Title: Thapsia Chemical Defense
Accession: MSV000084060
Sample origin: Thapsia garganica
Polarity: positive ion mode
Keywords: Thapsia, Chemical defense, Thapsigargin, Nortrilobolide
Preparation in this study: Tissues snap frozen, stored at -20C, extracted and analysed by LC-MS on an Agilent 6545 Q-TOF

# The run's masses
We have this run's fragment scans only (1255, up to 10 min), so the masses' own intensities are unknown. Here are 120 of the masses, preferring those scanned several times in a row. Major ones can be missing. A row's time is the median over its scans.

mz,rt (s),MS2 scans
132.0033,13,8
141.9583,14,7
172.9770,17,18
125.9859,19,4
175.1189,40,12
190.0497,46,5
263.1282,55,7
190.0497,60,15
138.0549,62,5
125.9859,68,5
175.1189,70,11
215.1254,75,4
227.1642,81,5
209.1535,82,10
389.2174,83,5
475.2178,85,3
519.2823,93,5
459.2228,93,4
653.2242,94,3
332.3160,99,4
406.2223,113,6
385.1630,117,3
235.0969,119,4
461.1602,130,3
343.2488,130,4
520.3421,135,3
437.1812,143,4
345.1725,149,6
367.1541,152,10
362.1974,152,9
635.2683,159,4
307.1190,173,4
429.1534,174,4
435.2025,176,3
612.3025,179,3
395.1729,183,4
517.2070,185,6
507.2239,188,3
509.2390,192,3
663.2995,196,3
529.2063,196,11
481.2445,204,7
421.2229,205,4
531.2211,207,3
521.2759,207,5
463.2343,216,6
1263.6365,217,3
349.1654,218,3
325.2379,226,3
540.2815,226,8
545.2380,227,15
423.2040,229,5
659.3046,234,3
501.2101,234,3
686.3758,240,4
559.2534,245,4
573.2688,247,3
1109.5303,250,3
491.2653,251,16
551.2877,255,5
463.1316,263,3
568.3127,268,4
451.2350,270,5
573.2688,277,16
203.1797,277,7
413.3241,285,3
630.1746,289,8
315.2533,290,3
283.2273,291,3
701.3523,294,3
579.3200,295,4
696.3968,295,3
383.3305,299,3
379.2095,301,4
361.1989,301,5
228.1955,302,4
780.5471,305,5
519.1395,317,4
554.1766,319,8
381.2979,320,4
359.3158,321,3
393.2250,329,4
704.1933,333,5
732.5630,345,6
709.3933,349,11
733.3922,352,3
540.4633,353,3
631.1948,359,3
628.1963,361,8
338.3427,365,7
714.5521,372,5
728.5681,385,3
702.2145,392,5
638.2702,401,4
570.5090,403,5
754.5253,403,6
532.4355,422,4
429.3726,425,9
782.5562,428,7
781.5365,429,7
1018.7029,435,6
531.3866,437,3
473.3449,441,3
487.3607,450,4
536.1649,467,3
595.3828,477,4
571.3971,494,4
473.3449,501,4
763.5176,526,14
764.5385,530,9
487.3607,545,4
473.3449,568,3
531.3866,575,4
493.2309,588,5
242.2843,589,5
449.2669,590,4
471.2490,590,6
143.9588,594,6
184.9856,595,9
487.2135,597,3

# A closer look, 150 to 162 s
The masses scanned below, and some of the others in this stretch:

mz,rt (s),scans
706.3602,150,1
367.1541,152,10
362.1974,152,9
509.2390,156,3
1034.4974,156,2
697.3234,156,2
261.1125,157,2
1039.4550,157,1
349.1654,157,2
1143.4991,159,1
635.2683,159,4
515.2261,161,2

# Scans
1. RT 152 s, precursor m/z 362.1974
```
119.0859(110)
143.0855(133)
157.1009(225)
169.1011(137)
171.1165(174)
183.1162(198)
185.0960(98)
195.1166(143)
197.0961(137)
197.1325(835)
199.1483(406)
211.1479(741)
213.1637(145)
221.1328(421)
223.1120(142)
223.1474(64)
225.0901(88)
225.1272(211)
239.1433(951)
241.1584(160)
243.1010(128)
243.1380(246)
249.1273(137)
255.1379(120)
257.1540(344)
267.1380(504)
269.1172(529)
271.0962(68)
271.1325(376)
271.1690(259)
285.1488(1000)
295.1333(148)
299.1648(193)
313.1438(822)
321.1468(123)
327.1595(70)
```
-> Reads as calcium adduct ion (CaC16H34O6+).

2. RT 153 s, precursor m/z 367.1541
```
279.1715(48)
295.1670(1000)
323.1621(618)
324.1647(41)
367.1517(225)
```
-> Ion formula probably C20H24NaO5+.
Annotated peaks: 367.1517 = C20H24NaO5+ precursor | 323.1621 = C19H24NaO3+ (loss of CO2) | 279.1715 = C18H24NaO+ (loss of C2O4)

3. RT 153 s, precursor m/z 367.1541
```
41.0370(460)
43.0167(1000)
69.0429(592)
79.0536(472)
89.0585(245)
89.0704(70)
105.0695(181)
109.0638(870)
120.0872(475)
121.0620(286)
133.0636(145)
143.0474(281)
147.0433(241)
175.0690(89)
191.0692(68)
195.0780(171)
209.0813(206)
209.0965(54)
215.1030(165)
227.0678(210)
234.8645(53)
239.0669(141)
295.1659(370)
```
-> Ion formula probably C20H24NaO5+. This scan alone may not settle the call.
Annotated peaks: 295.1659 = C18H24NaO2+ (loss of C2O3) | 239.0669 = C13H12NaO3+ (loss of C7H12O2) | 227.0678 = C12H12NaO3+ (loss of C8H12O2) | 215.1030 = C12H16NaO2+ (loss of C8H8O3) | 209.0965 = C15H13O+ (loss of C5H11NaO4) | 209.0813 = C11H13O4+ (loss of C9H11NaO) | 195.0780 = C12H12NaO+ (loss of C8H12O4) | 191.0692 = C11H11O3+ (loss of C9H13NaO2) | 147.0433 = C9H7O2+ | 133.0636 = C9H9O+ | 121.0620 = C6H10NaO+ | 109.0638 = C7H9O+ | 105.0695 = C8H9+ | 79.0536 = C6H7+

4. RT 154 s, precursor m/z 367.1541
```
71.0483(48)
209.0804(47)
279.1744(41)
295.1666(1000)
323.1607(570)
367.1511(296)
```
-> Ion formula probably C20H24NaO5+.
Annotated peaks: 367.1511 = C20H24NaO5+ precursor | 323.1607 = C19H24NaO3+ (loss of CO2) | 295.1666 = C18H24NaO2+ (loss of C2O3) | 209.0804 = C11H13O4+ (loss of C9H11NaO) | 71.0483 = C4H7O+

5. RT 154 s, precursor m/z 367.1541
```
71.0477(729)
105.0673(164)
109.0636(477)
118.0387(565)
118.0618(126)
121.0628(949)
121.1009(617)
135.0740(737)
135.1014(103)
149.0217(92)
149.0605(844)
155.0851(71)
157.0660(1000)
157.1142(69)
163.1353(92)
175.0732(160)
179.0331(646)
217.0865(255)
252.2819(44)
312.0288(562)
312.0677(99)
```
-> Ion formula probably C20H24NaO5+. This scan alone may not settle the call.
Annotated peaks: 217.0865 = C13H13O3+ (loss of C7H11NaO2) | 179.0331 = C9H7O4+ (loss of C11H17NaO) | 175.0732 = C9H12NaO2+ (loss of C11H12O3) | 155.0851 = C12H11+ | 135.1014 = C6H15O3+ | 121.1009 = C9H13+ | 121.0628 = C6H10NaO+ | 109.0636 = C7H9O+

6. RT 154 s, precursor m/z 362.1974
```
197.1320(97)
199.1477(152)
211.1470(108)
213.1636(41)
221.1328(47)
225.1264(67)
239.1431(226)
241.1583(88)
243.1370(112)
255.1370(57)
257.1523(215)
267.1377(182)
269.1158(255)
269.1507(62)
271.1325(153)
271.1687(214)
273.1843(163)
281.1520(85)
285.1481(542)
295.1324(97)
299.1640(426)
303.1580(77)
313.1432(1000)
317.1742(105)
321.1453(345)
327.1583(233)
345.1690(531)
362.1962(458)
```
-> Reads as calcium adduct ion (CaC16H34O6+).

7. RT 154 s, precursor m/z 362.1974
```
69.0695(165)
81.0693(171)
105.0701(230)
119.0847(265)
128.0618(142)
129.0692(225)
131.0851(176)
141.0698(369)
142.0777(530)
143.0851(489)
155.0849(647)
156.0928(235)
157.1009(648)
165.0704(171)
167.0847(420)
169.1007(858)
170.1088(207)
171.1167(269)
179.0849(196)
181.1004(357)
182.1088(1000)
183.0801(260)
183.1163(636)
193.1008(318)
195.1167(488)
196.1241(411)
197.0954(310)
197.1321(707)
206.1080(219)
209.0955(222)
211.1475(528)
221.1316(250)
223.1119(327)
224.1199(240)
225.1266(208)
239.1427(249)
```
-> Reads as calcium adduct ion (CaC16H34O6+).

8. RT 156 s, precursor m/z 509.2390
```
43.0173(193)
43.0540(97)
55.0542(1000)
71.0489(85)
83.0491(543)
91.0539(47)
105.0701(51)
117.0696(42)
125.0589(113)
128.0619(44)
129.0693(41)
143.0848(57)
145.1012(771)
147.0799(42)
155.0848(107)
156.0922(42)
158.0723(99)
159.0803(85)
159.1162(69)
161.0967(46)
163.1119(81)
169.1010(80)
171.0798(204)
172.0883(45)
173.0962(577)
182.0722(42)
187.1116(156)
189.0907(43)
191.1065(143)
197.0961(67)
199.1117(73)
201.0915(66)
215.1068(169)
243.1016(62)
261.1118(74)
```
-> Tentatively Nortrilobolide, CC=C(C)C(=O)OC1CC2C(=C1C)C1OC(=O)C(C)(O)C1(O)C(OC(=O)CCC)CC2(C)OC(C)=O (C26H36O10, [M+H]+).
Annotated peaks: 261.1118 = C15H17O4+ | 243.1016 = C15H15O3+ | 215.1068 = C14H15O2+ | 201.0915 = C13H13O2+ | 199.1117 = C14H15O+ | 197.0961 = C14H13O+ | 191.1065 = C12H15O2+ | 189.0907 = C12H13O2+ | 187.1116 = C13H15O+ | 173.0962 = C12H13O+ | 171.0798 = C12H11O+ | 169.1010 = C13H13+ | 163.1119 = C11H15O+ | 159.1162 = C12H15+ | 159.0803 = C11H11O+ | 155.0848 = C12H11+ | 147.0799 = C10H11O+ | 145.1012 = C11H13+ | 143.0848 = C11H11+ | 129.0693 = C10H9+ | 125.0589 = C7H9O2+ | 117.0696 = C9H9+ | 105.0701 = C8H9+ | 91.0539 = C7H7+ | 83.0491 = C5H7O+ | 71.0489 = C4H7O+ | 55.0542 = C4H7+ | 43.0540 = C3H7+ | 43.0173 = C2H3O+
Candidates for C26H36O10 [M+H]+, with the chance of each: 0.61 Nortrilobolide, CC=C(C)C(=O)OC1CC2C(=C1C)C1OC(=O)C(C)(O)C1(O)C(OC(=O)CCC)CC2(C)OC(C)=O | 0.39 not listed

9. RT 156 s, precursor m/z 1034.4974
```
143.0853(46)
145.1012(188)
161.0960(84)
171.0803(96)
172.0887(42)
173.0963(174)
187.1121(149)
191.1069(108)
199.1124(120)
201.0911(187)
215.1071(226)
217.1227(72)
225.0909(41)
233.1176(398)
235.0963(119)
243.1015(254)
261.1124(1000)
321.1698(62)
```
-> Tentatively Nortrilobolide, CC=C(C)C(=O)OC1CC2C(=C1C)C1OC(=O)C(C)(O)C1(O)C(OC(=O)CCC)CC2(C)OC(C)=O (C26H36O10, [2M+NH4]+). This ion alone may not settle the call.
Annotated peaks: 321.1698 = C18H25O5+ | 261.1124 = C15H17O4+ | 243.1015 = C15H15O3+ | 235.0963 = C13H15O4+ | 233.1176 = C14H17O3+ | 225.0909 = C15H13O2+ | 217.1227 = C14H17O2+ | 215.1071 = C14H15O2+ | 201.0911 = C13H13O2+ | 191.1069 = C12H15O2+ | 187.1121 = C13H15O+ | 173.0963 = C12H13O+ | 171.0803 = C12H11O+ | 161.0960 = C11H13O+ | 145.1012 = C11H13+ | 143.0853 = C11H11+

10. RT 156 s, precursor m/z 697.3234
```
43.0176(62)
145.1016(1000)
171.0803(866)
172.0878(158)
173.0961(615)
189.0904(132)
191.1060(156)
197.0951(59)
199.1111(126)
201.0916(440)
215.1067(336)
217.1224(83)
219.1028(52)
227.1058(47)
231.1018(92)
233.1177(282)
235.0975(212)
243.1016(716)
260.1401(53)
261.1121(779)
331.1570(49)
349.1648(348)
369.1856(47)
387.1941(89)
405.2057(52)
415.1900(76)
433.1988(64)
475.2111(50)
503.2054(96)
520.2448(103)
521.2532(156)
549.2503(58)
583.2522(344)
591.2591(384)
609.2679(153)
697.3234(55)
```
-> Low-mass fragments fit 145.1016 C11H13+, 43.0176 C2H3O+.

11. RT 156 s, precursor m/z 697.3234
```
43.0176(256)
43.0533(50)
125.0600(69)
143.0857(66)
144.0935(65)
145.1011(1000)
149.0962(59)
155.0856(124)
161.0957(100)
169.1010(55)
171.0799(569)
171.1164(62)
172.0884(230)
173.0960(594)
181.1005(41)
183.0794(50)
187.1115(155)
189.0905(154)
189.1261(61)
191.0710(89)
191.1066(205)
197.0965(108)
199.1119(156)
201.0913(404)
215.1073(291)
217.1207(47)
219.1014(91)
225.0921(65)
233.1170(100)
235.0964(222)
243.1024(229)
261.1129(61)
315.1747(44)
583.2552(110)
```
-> Low-mass fragments fit 171.1164 C13H15+, 169.1010 C13H13+, 155.0856 C12H11+, 149.0962 C10H13O+, 145.1011 C11H13+, 143.0857 C11H11+, 125.0600 C7H9O2+, 43.0176 C2H3O+.

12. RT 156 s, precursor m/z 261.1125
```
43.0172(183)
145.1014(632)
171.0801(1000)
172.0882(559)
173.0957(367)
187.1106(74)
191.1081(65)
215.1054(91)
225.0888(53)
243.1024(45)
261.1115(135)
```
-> Composition C15H17O4+; not identified further. Possibly formed in the source.
Annotated peaks: 261.1115 = C15H17O4+ precursor | 215.1054 = C14H15O2+ (loss of CH2O2) | 187.1106 = C13H15O+ (loss of C2H2O3) | 173.0957 = C12H13O+ (loss of C3H4O3) | 172.0882 = C12H12O+• | 171.0801 = C12H11O+ (loss of C3H6O3) | 145.1014 = C11H13+ (loss of C4H4O4) | 43.0172 = C2H3O+

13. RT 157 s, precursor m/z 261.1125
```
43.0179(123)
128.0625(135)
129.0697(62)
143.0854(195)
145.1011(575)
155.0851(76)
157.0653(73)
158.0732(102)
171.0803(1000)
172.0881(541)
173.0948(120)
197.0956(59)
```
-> Composition C15H17O4+; not identified further. Possibly formed in the source.
Annotated peaks: 197.0956 = C14H13O+ (loss of CH2O2 + H2O) | 173.0948 = C12H13O+ (loss of C3H4O3) | 172.0881 = C12H12O+• | 171.0803 = C12H11O+ (loss of C3H6O3) | 157.0653 = C11H9O+ (loss of C4H8O3) | 155.0851 = C12H11+ (loss of C3H6O4) | 145.1011 = C11H13+ (loss of C4H4O4) | 143.0854 = C11H11+ (loss of C4H6O4) | 129.0697 = C10H9+ (loss of C5H8O4) | 128.0625 = C10H8+• | 43.0179 = C2H3O+

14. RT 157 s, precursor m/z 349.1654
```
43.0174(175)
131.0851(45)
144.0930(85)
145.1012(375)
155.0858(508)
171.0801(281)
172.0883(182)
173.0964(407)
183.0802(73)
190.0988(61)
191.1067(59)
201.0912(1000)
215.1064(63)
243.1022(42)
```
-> Ion formula probably C19H25O6+.
Annotated peaks: 243.1022 = C15H15O3+ (loss of C4H10O3) | 215.1064 = C14H15O2+ (loss of C5H10O4) | 201.0912 = C13H13O2+ (loss of C6H12O4) | 191.1067 = C12H15O2+ (loss of C7H10O4) | 183.0802 = C13H11O+ (loss of C6H14O5) | 173.0964 = C12H13O+ (loss of C7H12O5) | 172.0883 = C12H12O+• | 171.0801 = C12H11O+ (loss of C7H14O5) | 155.0858 = C12H11+ (loss of C7H14O6) | 145.1012 = C11H13+ | 131.0851 = C10H11+ | 43.0174 = C2H3O+

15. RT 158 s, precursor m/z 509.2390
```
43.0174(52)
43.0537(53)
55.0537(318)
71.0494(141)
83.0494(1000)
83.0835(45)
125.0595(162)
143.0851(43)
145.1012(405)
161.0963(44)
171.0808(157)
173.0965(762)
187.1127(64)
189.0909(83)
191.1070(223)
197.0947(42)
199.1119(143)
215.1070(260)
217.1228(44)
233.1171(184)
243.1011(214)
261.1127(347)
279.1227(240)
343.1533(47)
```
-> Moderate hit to Nortrilobolide, CC=C(C)C(=O)OC1CC2C(=C1C)C1OC(=O)C(C)(O)C1(O)C(OC(=O)CCC)CC2(C)OC(C)=O; C26H36O10 as [M+H]+. The formula is firmer than the structure. (Carboxylic acids and derivatives).
Annotated peaks: 343.1533 = C20H23O5+ (loss of C6H14O5) | 279.1227 = C15H19O5+ | 261.1127 = C15H17O4+ | 243.1011 = C15H15O3+ | 233.1171 = C14H17O3+ | 217.1228 = C14H17O2+ | 215.1070 = C14H15O2+ | 199.1119 = C14H15O+ | 197.0947 = C14H13O+ | 191.1070 = C12H15O2+ | 189.0909 = C12H13O2+ | 173.0965 = C12H13O+ | 171.0808 = C12H11O+ | 161.0963 = C11H13O+ | 145.1012 = C11H13+ | 143.0851 = C11H11+ | 125.0595 = C7H9O2+ | 83.0494 = C5H7O+

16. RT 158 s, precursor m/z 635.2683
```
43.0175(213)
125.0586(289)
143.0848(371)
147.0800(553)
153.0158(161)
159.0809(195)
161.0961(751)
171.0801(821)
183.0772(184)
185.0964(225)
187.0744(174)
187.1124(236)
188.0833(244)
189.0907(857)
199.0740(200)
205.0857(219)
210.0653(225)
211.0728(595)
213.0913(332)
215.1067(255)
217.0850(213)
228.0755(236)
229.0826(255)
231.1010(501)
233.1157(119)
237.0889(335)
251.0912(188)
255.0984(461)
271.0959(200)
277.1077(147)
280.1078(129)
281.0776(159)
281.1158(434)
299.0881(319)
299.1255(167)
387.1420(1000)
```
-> Composition C30H44NaO13+; not identified further. This scan alone may not settle the call.
Annotated peaks: 299.0881 = C15H16NaO5+ | 281.1158 = C18H17O3+ | 281.0776 = C15H14NaO4+ | 277.1077 = C15H17O5+ | 271.0959 = C16H15O4+ | 255.0984 = C14H16NaO3+ | 251.0912 = C13H15O5+ | 237.0889 = C14H14NaO2+ | 233.1157 = C14H17O3+ | 231.1010 = C14H15O3+ | 229.0826 = C12H14NaO3+ | 228.0755 = C12H13NaO3+• | 217.0850 = C13H13O3+ | 215.1067 = C14H15O2+ | 213.0913 = C14H13O2+ | 211.0728 = C12H12NaO2+ | 210.0653 = C12H11NaO2+• | 205.0857 = C12H13O3+ | 199.0740 = C13H11O2+ | 189.0907 = C12H13O2+ | 188.0833 = C12H12O2+• | 187.0744 = C12H11O2+ | 185.0964 = C13H13O+ | 183.0772 = C11H12NaO+ | 171.0801 = C12H11O+ | 161.0961 = C11H13O+ | 159.0809 = C11H11O+ | 153.0158 = C5H6NaO4+ | 147.0800 = C10H11O+ | 143.0848 = C11H11+ | 125.0586 = C7H9O2+ | 43.0175 = C2H3O+

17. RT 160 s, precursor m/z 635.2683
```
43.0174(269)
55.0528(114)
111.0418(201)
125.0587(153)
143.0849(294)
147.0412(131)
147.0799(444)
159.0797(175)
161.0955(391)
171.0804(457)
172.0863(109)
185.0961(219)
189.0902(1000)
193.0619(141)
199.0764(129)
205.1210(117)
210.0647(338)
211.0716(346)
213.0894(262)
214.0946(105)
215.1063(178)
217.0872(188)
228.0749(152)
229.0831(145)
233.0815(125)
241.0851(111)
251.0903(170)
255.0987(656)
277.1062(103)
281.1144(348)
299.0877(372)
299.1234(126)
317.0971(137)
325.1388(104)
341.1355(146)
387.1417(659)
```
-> Composition C30H44NaO13+; not identified further. This scan alone may not settle the call.
Annotated peaks: 341.1355 = C18H22NaO5+ | 325.1388 = C18H22NaO4+ | 317.0971 = C15H18NaO6+ | 299.1234 = C16H20NaO4+ | 299.0877 = C15H16NaO5+ | 281.1144 = C16H18NaO3+ | 277.1062 = C15H17O5+ | 255.0987 = C14H16NaO3+ | 251.0903 = C13H15O5+ | 241.0851 = C15H13O3+ | 233.0815 = C13H13O4+ | 229.0831 = C12H14NaO3+ | 228.0749 = C12H13NaO3+• | 215.1063 = C14H15O2+ | 213.0894 = C14H13O2+ | 211.0716 = C12H12NaO2+ | 210.0647 = C12H11NaO2+• | 205.1210 = C13H17O2+ | 193.0619 = C12H10NaO+ | 189.0902 = C12H13O2+ | 185.0961 = C13H13O+ | 171.0804 = C12H11O+ | 161.0955 = C11H13O+ | 159.0797 = C11H11O+ | 147.0799 = C10H11O+ | 147.0412 = C7H8NaO2+ | 143.0849 = C11H11+ | 125.0587 = C7H9O2+ | 111.0418 = C4H8NaO2+ | 43.0174 = C2H3O+

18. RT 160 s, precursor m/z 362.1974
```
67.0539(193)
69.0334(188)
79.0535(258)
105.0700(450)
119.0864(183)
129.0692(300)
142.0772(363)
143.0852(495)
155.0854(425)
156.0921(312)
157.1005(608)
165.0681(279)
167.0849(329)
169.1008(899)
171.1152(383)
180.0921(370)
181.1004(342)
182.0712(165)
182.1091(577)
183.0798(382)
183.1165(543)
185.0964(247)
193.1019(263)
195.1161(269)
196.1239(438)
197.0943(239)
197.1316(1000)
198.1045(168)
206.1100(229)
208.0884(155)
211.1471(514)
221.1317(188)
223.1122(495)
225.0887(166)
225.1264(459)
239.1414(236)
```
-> Reads as calcium adduct ion (CaC16H34O6+).

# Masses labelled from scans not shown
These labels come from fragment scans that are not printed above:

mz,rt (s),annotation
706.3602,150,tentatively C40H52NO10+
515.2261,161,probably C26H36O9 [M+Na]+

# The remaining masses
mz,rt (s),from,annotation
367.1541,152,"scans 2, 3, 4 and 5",tentatively C20H24NaO5+
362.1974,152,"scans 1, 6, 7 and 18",probably a calcium adduct ion
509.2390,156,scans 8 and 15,"tentatively Nortrilobolide, C26H36O10 [M+H]+"
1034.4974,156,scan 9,"tentatively Nortrilobolide, C26H36O10 [2M+NH4]+"
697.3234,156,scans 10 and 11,unassigned
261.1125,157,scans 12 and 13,C15H17O4+
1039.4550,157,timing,probably [2M+Na]+ of the molecule that gives 509.2390 (tentatively Nortrilobolide)
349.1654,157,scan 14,tentatively C19H25O6+
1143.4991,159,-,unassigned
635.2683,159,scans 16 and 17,probably C30H44NaO13+

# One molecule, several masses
- At 156 s, 2 masses probably come from one molecule, tentatively Nortrilobolide (C26H36O10): 509.2390 [M+H]+ and 1039.4550 [2M+Na]+.